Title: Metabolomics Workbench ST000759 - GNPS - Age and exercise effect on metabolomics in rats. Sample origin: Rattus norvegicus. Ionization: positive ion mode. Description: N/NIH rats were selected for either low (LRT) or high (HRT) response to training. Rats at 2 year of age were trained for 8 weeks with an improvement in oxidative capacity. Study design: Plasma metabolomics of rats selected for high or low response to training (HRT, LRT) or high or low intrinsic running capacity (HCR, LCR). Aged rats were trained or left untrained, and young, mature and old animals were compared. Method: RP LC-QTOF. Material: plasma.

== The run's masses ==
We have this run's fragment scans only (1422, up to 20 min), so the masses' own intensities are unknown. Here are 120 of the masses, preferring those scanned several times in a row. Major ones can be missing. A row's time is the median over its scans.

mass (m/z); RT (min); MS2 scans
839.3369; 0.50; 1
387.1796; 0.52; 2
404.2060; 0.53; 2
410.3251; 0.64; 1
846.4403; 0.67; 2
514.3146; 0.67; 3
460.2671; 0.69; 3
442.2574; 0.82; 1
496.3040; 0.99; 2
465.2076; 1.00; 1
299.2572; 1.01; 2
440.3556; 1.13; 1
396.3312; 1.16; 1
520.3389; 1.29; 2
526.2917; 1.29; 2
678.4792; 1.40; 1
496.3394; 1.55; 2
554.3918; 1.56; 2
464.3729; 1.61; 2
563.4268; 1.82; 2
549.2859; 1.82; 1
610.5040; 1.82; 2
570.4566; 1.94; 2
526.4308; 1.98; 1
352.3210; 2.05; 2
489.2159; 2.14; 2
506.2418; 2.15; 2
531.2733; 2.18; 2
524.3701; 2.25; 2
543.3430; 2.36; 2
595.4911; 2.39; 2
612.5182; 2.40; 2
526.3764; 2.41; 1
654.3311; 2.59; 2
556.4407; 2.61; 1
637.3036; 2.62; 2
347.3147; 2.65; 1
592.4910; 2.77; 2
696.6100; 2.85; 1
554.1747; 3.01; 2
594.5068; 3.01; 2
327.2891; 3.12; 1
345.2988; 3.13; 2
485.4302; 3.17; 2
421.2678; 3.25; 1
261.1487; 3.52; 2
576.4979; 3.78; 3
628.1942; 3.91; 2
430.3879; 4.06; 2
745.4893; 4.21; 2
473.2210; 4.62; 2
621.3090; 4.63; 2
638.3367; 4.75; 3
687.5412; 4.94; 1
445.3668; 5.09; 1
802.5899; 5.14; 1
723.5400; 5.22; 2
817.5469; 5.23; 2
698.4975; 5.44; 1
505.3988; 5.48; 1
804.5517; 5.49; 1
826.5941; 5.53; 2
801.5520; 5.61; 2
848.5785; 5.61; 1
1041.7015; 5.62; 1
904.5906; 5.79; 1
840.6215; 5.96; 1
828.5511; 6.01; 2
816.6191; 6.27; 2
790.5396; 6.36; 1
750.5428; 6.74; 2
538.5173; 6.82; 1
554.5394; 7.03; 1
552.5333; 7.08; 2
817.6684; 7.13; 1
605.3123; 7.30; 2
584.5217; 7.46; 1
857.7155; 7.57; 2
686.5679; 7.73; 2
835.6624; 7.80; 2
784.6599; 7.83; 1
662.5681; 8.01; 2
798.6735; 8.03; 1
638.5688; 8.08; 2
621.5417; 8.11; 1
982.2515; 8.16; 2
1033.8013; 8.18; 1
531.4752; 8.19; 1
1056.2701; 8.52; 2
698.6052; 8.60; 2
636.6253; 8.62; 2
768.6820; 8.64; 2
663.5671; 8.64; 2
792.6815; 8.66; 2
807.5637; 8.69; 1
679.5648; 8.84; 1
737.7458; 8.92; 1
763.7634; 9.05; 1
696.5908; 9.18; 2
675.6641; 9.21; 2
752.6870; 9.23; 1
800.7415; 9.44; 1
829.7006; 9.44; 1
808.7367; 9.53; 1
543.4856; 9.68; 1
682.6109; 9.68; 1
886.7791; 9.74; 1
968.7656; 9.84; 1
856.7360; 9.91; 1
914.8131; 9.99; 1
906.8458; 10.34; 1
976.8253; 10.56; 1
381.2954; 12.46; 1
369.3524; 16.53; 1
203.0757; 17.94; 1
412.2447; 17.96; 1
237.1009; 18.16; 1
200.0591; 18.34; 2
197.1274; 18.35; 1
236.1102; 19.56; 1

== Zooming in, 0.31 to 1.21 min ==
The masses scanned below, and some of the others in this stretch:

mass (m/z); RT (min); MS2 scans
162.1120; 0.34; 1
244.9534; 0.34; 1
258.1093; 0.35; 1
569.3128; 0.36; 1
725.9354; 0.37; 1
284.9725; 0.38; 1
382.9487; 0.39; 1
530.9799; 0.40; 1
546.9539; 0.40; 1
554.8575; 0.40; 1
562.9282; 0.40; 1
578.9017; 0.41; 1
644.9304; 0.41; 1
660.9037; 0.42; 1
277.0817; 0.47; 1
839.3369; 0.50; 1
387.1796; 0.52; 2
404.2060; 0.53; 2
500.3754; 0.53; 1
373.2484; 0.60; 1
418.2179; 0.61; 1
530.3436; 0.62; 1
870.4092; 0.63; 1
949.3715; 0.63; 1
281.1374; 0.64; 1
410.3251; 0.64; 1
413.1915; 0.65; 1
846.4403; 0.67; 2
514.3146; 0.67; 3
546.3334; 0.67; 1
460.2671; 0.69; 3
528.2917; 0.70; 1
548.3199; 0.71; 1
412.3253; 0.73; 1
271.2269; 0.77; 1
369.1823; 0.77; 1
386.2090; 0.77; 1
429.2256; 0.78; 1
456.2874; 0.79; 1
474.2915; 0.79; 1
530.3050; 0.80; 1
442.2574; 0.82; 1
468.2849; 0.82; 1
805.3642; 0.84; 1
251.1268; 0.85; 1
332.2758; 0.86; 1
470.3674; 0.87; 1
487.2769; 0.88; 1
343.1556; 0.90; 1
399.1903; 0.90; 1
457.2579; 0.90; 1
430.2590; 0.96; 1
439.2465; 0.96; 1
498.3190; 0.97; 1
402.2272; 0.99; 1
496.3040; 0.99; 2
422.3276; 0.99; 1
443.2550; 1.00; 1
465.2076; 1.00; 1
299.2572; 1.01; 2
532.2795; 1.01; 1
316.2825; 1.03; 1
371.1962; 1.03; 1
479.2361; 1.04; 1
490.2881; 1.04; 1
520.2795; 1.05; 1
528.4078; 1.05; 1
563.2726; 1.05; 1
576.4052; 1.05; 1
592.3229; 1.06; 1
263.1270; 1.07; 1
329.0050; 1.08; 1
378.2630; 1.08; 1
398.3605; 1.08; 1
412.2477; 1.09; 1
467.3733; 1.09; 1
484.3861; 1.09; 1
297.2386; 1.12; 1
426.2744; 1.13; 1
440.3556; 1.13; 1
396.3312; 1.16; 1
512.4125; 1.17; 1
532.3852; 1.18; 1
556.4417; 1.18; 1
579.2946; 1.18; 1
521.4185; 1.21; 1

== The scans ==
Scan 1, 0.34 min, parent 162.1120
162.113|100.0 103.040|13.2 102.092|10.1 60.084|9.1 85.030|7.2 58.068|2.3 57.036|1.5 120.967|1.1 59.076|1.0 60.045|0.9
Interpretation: Best ion formula, uncertain: C7H16NO3+. This scan alone may not settle the call.

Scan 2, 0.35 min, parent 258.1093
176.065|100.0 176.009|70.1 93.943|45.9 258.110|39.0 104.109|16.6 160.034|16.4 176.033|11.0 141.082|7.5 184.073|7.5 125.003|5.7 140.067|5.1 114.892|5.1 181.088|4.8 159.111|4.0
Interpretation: Ion formula C8H21NO6P+; adduct and structure open. Some main peaks are unassigned, so the spectrum may be mixed.

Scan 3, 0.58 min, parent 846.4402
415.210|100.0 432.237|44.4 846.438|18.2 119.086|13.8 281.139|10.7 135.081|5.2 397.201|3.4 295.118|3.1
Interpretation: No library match. No confident formula. Small ions: 135.081 C9H11O+, 119.086 C9H11+.

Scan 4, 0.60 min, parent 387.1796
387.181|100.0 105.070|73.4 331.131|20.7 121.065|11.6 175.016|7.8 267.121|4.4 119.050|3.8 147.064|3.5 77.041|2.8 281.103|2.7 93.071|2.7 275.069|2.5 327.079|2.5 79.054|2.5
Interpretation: Tentatively Cc1ccc(C2OC3COC(c4ccc(C)cc4)OC3C(C(O)CO)O2)cc1 (C22H26O6, [M+H]+). Confidence 0.51.
Annotated peaks: 105.070 C8H9+; 119.050 C8H7O+; 121.065 C8H9O+; 387.181 C22H27O6+ precursor
Ranked candidates for C22H26O6 [M+H]+: Cc1ccc(C2OC3COC(c4ccc(C)cc4)OC3C(C(O)CO)O2)cc1 (51%); Cc1ccc(C2OCC(C(O)C(O)C3COC(c4ccc(C)cc4)O3)O2)cc1 (5%); not listed (44%)

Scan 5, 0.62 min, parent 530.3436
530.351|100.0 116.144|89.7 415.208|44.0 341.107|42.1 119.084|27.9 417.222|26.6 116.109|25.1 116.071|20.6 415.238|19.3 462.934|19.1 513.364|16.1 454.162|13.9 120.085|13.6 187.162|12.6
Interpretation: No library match. No confident formula. Small ions: 116.144 C7H18N+, 116.071 C5H10NO2+.

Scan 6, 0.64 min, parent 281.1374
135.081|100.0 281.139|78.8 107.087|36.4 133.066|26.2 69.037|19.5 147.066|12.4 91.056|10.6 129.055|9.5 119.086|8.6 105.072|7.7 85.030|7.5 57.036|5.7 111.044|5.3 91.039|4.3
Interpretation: Best ion formula, uncertain: C15H21O5+. This scan alone may not settle the call. Confidence 0.84.
Annotated peaks: 91.039 C3H7O3+; 111.044 C6H7O2+; 119.086 C9H11+; 129.055 C6H9O3+; 135.081 C9H11O+; 147.066 C6H11O4+; 281.139 C15H21O5+ precursor

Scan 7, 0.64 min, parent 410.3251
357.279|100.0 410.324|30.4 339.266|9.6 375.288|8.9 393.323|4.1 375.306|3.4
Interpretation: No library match. Formula candidates: C24H44NO4+, score 0.73. Assuming C24H44NO4+: assigned product ions: 375.288 C24H39O3+, 357.279 C24H37O2+.

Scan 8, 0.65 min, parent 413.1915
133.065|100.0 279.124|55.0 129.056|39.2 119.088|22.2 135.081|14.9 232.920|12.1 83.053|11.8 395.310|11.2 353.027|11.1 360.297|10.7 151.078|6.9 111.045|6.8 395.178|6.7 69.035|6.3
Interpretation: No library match. No confident formula. Small ions: 135.081 C9H11O+, 111.045 C6H7O2+.

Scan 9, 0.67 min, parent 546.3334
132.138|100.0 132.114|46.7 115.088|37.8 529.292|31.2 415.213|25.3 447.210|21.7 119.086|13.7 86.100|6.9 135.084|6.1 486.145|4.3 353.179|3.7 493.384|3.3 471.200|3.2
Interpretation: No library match. No confident formula. Small ions: 132.138 C7H18NO+, 132.114 C5H14N3O+, 119.086 C9H11+, 115.088 C5H11N2O+.

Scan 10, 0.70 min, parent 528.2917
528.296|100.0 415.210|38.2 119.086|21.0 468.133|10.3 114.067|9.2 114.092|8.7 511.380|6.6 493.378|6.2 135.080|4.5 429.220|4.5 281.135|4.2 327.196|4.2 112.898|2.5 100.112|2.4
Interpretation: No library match. No confident formula. Small ions: 119.086 C9H11+, 114.092 C6H12NO+, 100.112 C6H14N+.

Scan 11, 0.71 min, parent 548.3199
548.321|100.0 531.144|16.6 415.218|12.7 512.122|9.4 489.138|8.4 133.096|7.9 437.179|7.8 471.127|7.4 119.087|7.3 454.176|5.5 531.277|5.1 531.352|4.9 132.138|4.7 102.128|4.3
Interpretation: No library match. No confident formula. Small ions: 132.138 C7H18NO+, 119.087 C9H11+, 102.128 C6H16N+.

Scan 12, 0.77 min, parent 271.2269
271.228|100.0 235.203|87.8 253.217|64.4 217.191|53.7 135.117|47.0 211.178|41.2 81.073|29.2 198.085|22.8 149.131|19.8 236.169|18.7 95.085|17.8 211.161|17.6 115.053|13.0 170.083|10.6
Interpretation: Ion formula C16H31O3+; adduct and structure open. This scan alone may not settle the call.

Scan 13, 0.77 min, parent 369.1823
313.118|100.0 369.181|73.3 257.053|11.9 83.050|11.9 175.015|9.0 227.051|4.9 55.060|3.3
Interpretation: Best ion formula, uncertain: C21H25N2O4+. Confidence 0.73.
Annotated peaks: 83.050 C5H7O+; 313.118 C17H17N2O4+ (C4H8 lost); 369.181 C21H25N2O4+ precursor

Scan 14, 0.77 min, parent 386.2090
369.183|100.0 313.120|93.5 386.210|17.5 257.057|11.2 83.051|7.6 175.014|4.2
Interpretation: Best ion formula, uncertain: C19H33NO5P+. Confidence 0.57.
Annotated peaks: 257.057 C11H14O5P+; 313.120 C15H22O5P+ (C4H11N lost); 369.183 C19H30O5P+ (NH3 lost); 386.210 C19H33NO5P+ precursor

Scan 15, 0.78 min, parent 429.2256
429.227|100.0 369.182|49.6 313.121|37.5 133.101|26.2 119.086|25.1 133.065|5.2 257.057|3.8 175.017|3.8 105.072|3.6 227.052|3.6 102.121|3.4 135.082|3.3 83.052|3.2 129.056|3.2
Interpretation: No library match. No confident formula. Small ions: 133.101 C10H13+, 119.086 C9H11+.

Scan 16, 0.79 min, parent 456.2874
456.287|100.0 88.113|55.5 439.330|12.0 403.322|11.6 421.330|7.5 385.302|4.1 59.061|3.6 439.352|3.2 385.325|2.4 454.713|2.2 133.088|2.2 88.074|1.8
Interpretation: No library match. No confident formula. Small ions: 88.113 C5H14N+, 59.061 C2H7N2+.

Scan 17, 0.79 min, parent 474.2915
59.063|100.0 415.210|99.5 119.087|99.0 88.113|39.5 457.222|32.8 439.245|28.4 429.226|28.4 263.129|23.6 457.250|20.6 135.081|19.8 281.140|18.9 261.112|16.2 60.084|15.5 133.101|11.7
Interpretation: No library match. No confident formula. Small ions: 133.101 C10H13+, 119.087 C9H11+.

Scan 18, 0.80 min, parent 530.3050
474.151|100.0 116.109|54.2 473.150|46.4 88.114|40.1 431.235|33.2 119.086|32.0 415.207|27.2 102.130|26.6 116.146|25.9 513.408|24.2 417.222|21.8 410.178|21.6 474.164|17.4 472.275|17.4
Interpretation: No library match. No confident formula. Small ions: 119.086 C9H11+.

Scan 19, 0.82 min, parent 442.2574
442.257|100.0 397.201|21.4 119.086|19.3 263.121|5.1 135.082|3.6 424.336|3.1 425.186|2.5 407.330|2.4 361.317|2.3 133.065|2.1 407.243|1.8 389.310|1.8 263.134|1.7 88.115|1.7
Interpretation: Best ion formula, uncertain: C26H36NO5+. Another ion of the same compound would help confirm this. Confidence 0.56.
Annotated peaks: 119.086 C9H11+; 133.065 C9H9O+; 397.201 C24H29O5+ (C2H7N lost); 442.257 C26H36NO5+ precursor

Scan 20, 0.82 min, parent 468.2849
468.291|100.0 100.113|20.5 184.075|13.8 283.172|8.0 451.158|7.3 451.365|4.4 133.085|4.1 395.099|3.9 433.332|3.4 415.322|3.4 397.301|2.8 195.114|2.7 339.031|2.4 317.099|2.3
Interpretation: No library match. No confident formula. Small ions: 100.113 C6H14N+.

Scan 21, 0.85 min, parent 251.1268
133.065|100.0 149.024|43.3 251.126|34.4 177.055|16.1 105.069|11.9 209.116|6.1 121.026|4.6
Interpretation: C14H19O4+; most likely C14H18O4 as [M+H]+. No structure assigned. Confidence 0.80. Class: Benzene and substituted derivatives.
Annotated peaks: 105.069 C8H9+; 133.065 C9H9O+; 149.024 C8H5O3+; 177.055 C10H9O3+ (C4H10O lost); 251.126 C14H19O4+ precursor

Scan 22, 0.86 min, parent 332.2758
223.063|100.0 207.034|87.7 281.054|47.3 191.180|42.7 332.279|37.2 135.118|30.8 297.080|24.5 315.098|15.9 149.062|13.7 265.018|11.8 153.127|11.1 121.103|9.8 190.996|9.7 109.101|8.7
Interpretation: Reads as siloxane background ion. Confidence 0.95.

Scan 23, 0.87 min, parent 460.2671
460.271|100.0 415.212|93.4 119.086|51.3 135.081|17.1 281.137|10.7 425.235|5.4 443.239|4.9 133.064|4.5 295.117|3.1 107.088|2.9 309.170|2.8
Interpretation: Best ion formula, uncertain: C26H38NO6+. Confidence 0.59.
Annotated peaks: 119.086 C9H11+; 133.064 C9H9O+; 135.081 C9H11O+; 415.212 C24H31O6+ (C2H7N lost); 425.235 C26H33O5+ (H2O + NH3 lost); 460.271 C26H38NO6+ precursor

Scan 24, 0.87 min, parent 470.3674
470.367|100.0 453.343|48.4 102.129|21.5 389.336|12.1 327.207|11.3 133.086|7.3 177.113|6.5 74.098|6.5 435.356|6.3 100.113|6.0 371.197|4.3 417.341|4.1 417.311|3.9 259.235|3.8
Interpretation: Best ion formula, uncertain: C23H52NO8+. This scan alone may not settle the call. Confidence 0.74.
Annotated peaks: 133.086 C6H13O3+; 177.113 C8H17O4+; 453.343 C23H49O8+ (NH3 lost); 470.367 C23H52NO8+ precursor

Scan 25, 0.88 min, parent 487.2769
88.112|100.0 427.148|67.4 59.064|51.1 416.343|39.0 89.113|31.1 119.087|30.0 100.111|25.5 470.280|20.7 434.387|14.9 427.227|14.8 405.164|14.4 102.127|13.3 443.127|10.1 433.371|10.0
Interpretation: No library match. No confident formula. Small ions: 119.087 C9H11+, 102.127 C6H16N+, 88.112 C5H14N+.

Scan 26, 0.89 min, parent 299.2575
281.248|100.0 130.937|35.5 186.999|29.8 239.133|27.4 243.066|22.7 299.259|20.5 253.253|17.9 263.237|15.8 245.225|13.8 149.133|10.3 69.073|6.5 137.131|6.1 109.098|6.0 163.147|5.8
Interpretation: C18H35O3+; most likely C18H34O3 as [M+H]+. No structure assigned. This scan alone may not settle the call. Confidence 0.77.
Annotated peaks: 149.133 C11H17+; 253.253 C17H33O+ (CH2O2 lost); 263.237 C18H31O+ (2 H2O lost); 281.248 C18H33O2+ (H2O lost); 299.259 C18H35O3+ precursor
Ranked candidates for C18H34O3 [M+H]+: 10-Oxooctadecanoic acid, CCCCCCCCC(=O)CCCCCCCCC(=O)O (12%); 12-Oxooctadecanoic acid, CCCCCCC(=O)CCCCCCCCCCC(=O)O (6%); 4-Oxooctadecanoic acid, CCCCCCCCCCCCCCC(=O)CCC(=O)O (3%); not listed (79%)

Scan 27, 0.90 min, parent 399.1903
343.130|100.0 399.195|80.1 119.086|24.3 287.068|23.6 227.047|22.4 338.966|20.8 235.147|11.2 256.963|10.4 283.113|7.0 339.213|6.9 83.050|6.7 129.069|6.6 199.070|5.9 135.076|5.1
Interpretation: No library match. Formula candidates: C22H27N2O5+, score 0.31. Losses from the precursor: C4H8 to 343.130. Small ions: 119.086 C9H11+, 83.050 C5H7O+.

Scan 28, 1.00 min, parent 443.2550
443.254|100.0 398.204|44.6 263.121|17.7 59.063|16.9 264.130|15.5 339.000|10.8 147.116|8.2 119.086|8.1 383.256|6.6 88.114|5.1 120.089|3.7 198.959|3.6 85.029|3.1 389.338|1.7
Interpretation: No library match. No confident formula. Small ions: 119.086 C9H11+, 85.029 C4H5O2+.

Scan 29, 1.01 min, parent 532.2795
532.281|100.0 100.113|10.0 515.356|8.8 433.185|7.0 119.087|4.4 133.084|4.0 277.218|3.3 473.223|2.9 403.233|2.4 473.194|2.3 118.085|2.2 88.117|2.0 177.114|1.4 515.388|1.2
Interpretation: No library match. No confident formula. Small ions: 100.113 C6H14N+.

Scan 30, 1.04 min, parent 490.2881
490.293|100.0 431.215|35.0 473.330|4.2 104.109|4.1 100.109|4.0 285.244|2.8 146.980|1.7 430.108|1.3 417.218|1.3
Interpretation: Likely the lipid LPC 14:0 (C22H46NO7P, [M+Na]+). This scan alone may not settle the call. Confidence 0.74.
Annotated peaks: 285.244 C17H33O3+; 431.215 C19H37NaO7P+ (C3H9N lost); 490.293 C22H46NNaO7P+ precursor

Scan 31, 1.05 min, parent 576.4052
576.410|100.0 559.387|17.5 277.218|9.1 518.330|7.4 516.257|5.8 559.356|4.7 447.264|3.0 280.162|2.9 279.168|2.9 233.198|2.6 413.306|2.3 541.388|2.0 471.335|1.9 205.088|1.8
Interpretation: Best ion formula, uncertain: C30H58NO9+. This scan alone may not settle the call. Confidence 0.66.
Annotated peaks: 205.088 C12H13O3+; 277.218 C18H29O2+; 413.306 C27H41O3+; 559.387 C30H55O9+ (NH3 lost); 576.410 C30H58NO9+ precursor
Ranked candidates for C30H54O9 [M+NH4]+: Anapoe-X-114, CC(C)(C)CC(C)(C)c1ccc(OCCOCCOCCOCCOCCOCCOCCOCCO)cc1 (46%); not listed (54%)

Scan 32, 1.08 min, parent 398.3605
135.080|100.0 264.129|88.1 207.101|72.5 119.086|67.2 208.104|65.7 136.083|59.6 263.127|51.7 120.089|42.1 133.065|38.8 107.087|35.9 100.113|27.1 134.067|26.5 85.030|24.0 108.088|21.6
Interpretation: Best ion formula, uncertain: C24H48NO3+. This scan alone may not settle the call.

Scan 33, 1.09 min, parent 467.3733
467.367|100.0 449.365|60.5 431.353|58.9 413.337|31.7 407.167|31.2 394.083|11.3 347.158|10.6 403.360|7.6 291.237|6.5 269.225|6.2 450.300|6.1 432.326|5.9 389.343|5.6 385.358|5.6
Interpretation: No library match. No confident formula. Losses from the precursor: H2O to 449.365, 2 H2O to 431.353, CH2O2 + H2O to 403.360.

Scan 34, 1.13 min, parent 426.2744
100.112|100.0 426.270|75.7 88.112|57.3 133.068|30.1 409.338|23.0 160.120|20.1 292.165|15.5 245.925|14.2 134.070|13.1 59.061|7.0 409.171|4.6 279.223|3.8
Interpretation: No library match. No confident formula. Small ions: 100.112 C6H14N+, 88.112 C5H14N+, 59.061 C2H7N2+.

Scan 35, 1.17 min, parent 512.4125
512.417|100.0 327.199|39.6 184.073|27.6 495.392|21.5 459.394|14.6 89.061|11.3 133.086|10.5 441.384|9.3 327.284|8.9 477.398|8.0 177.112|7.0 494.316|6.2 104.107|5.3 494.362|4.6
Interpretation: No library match. No confident formula. Small ions: 104.107 C5H14NO+, 89.061 C4H9O2+.

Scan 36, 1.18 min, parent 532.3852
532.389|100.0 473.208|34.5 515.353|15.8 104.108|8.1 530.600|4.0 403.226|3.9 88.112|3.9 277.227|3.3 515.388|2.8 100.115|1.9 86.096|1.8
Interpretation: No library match. No confident formula. Small ions: 88.112 C5H14N+, 86.096 C5H12N+.

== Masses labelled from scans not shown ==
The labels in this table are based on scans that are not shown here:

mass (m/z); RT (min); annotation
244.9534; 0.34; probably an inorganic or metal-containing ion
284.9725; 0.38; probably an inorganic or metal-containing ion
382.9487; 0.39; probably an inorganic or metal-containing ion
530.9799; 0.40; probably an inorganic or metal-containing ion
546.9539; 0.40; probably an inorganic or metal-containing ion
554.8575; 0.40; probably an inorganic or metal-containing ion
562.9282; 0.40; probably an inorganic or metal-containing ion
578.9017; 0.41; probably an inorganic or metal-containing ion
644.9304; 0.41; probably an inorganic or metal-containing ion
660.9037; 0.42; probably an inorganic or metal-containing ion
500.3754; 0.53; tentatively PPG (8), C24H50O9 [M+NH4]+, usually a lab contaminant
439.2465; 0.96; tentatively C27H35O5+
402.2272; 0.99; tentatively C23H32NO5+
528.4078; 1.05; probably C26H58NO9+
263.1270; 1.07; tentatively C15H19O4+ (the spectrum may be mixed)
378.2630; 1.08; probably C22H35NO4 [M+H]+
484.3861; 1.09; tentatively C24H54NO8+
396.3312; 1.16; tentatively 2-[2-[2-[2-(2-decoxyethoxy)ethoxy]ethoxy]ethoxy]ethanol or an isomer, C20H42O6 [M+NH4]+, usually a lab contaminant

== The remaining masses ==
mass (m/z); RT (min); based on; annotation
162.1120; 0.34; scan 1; tentatively C7H16NO3+
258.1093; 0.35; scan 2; probably C8H21NO6P+ (the spectrum may be mixed)
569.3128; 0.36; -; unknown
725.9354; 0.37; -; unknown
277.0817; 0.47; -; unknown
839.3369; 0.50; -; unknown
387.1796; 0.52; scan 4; tentatively Cc1ccc(C2OC3COC(c4ccc(C)cc4)OC3C(C(O)CO)O2)cc1, C22H26O6 [M+H]+
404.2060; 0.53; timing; probably [M+NH4]+ of the molecule that gives 387.1796 (C22H26O6)
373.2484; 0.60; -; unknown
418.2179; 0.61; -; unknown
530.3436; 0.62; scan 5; unknown
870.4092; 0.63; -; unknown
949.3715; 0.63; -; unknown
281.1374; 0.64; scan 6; tentatively C15H21O5+
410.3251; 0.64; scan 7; unknown
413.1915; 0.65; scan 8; unknown
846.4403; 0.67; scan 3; unknown
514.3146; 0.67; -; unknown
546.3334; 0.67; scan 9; unknown
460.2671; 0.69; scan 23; tentatively C26H38NO6+
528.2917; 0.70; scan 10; unknown
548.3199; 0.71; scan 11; unknown
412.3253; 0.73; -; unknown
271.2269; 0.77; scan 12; probably C16H31O3+
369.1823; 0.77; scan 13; tentatively C21H25N2O4+
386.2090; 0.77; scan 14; tentatively C19H33NO5P+
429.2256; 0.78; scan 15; unknown
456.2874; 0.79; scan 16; unknown
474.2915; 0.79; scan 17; unknown
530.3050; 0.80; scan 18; unknown
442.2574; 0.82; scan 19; tentatively C26H36NO5+
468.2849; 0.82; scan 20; unknown
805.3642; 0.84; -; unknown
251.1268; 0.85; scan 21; probably C14H18O4 [M+H]+
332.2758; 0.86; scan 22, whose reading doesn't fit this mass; unknown
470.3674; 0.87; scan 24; tentatively C23H52NO8+
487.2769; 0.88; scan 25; unknown
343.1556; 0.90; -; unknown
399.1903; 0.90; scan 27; unknown
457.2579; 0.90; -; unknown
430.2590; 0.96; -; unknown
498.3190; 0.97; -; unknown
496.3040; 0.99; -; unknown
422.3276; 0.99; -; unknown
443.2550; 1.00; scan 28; unknown
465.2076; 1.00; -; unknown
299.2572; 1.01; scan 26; probably C18H34O3 [M+H]+
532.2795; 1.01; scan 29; unknown
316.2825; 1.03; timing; probably [M+NH4]+ of the molecule that gives 299.2572 (C18H34O3)
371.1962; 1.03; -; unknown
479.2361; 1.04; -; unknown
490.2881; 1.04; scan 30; likely LPC 14:0, C22H46NO7P [M+Na]+
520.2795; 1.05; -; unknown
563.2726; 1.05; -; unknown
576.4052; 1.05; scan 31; tentatively C30H58NO9+
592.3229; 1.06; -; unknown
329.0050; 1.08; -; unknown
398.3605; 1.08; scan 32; tentatively C24H48NO3+
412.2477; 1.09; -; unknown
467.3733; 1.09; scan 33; unknown
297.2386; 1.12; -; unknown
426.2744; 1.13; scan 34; unknown
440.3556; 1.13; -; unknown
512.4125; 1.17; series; probably an ethoxylated polymer, in a series 44.026 Da apart in neutral mass
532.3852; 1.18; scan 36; unknown
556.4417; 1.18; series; probably an ethoxylated polymer, in a series 44.026 Da apart in neutral mass
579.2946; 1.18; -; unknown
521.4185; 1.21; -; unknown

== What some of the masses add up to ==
- At 0.52 min, 2 masses probably come from one molecule, tentatively Cc1ccc(C2OC3COC(c4ccc(C)cc4)OC3C(C(O)CO)O2)cc1 (C22H26O6): 387.1796 [M+H]+ and 404.2060 [M+NH4]+.
- At 1.01 min, 2 masses probably come from one molecule, C18H34O3: 299.2572 [M+H]+ and 316.2825 [M+NH4]+.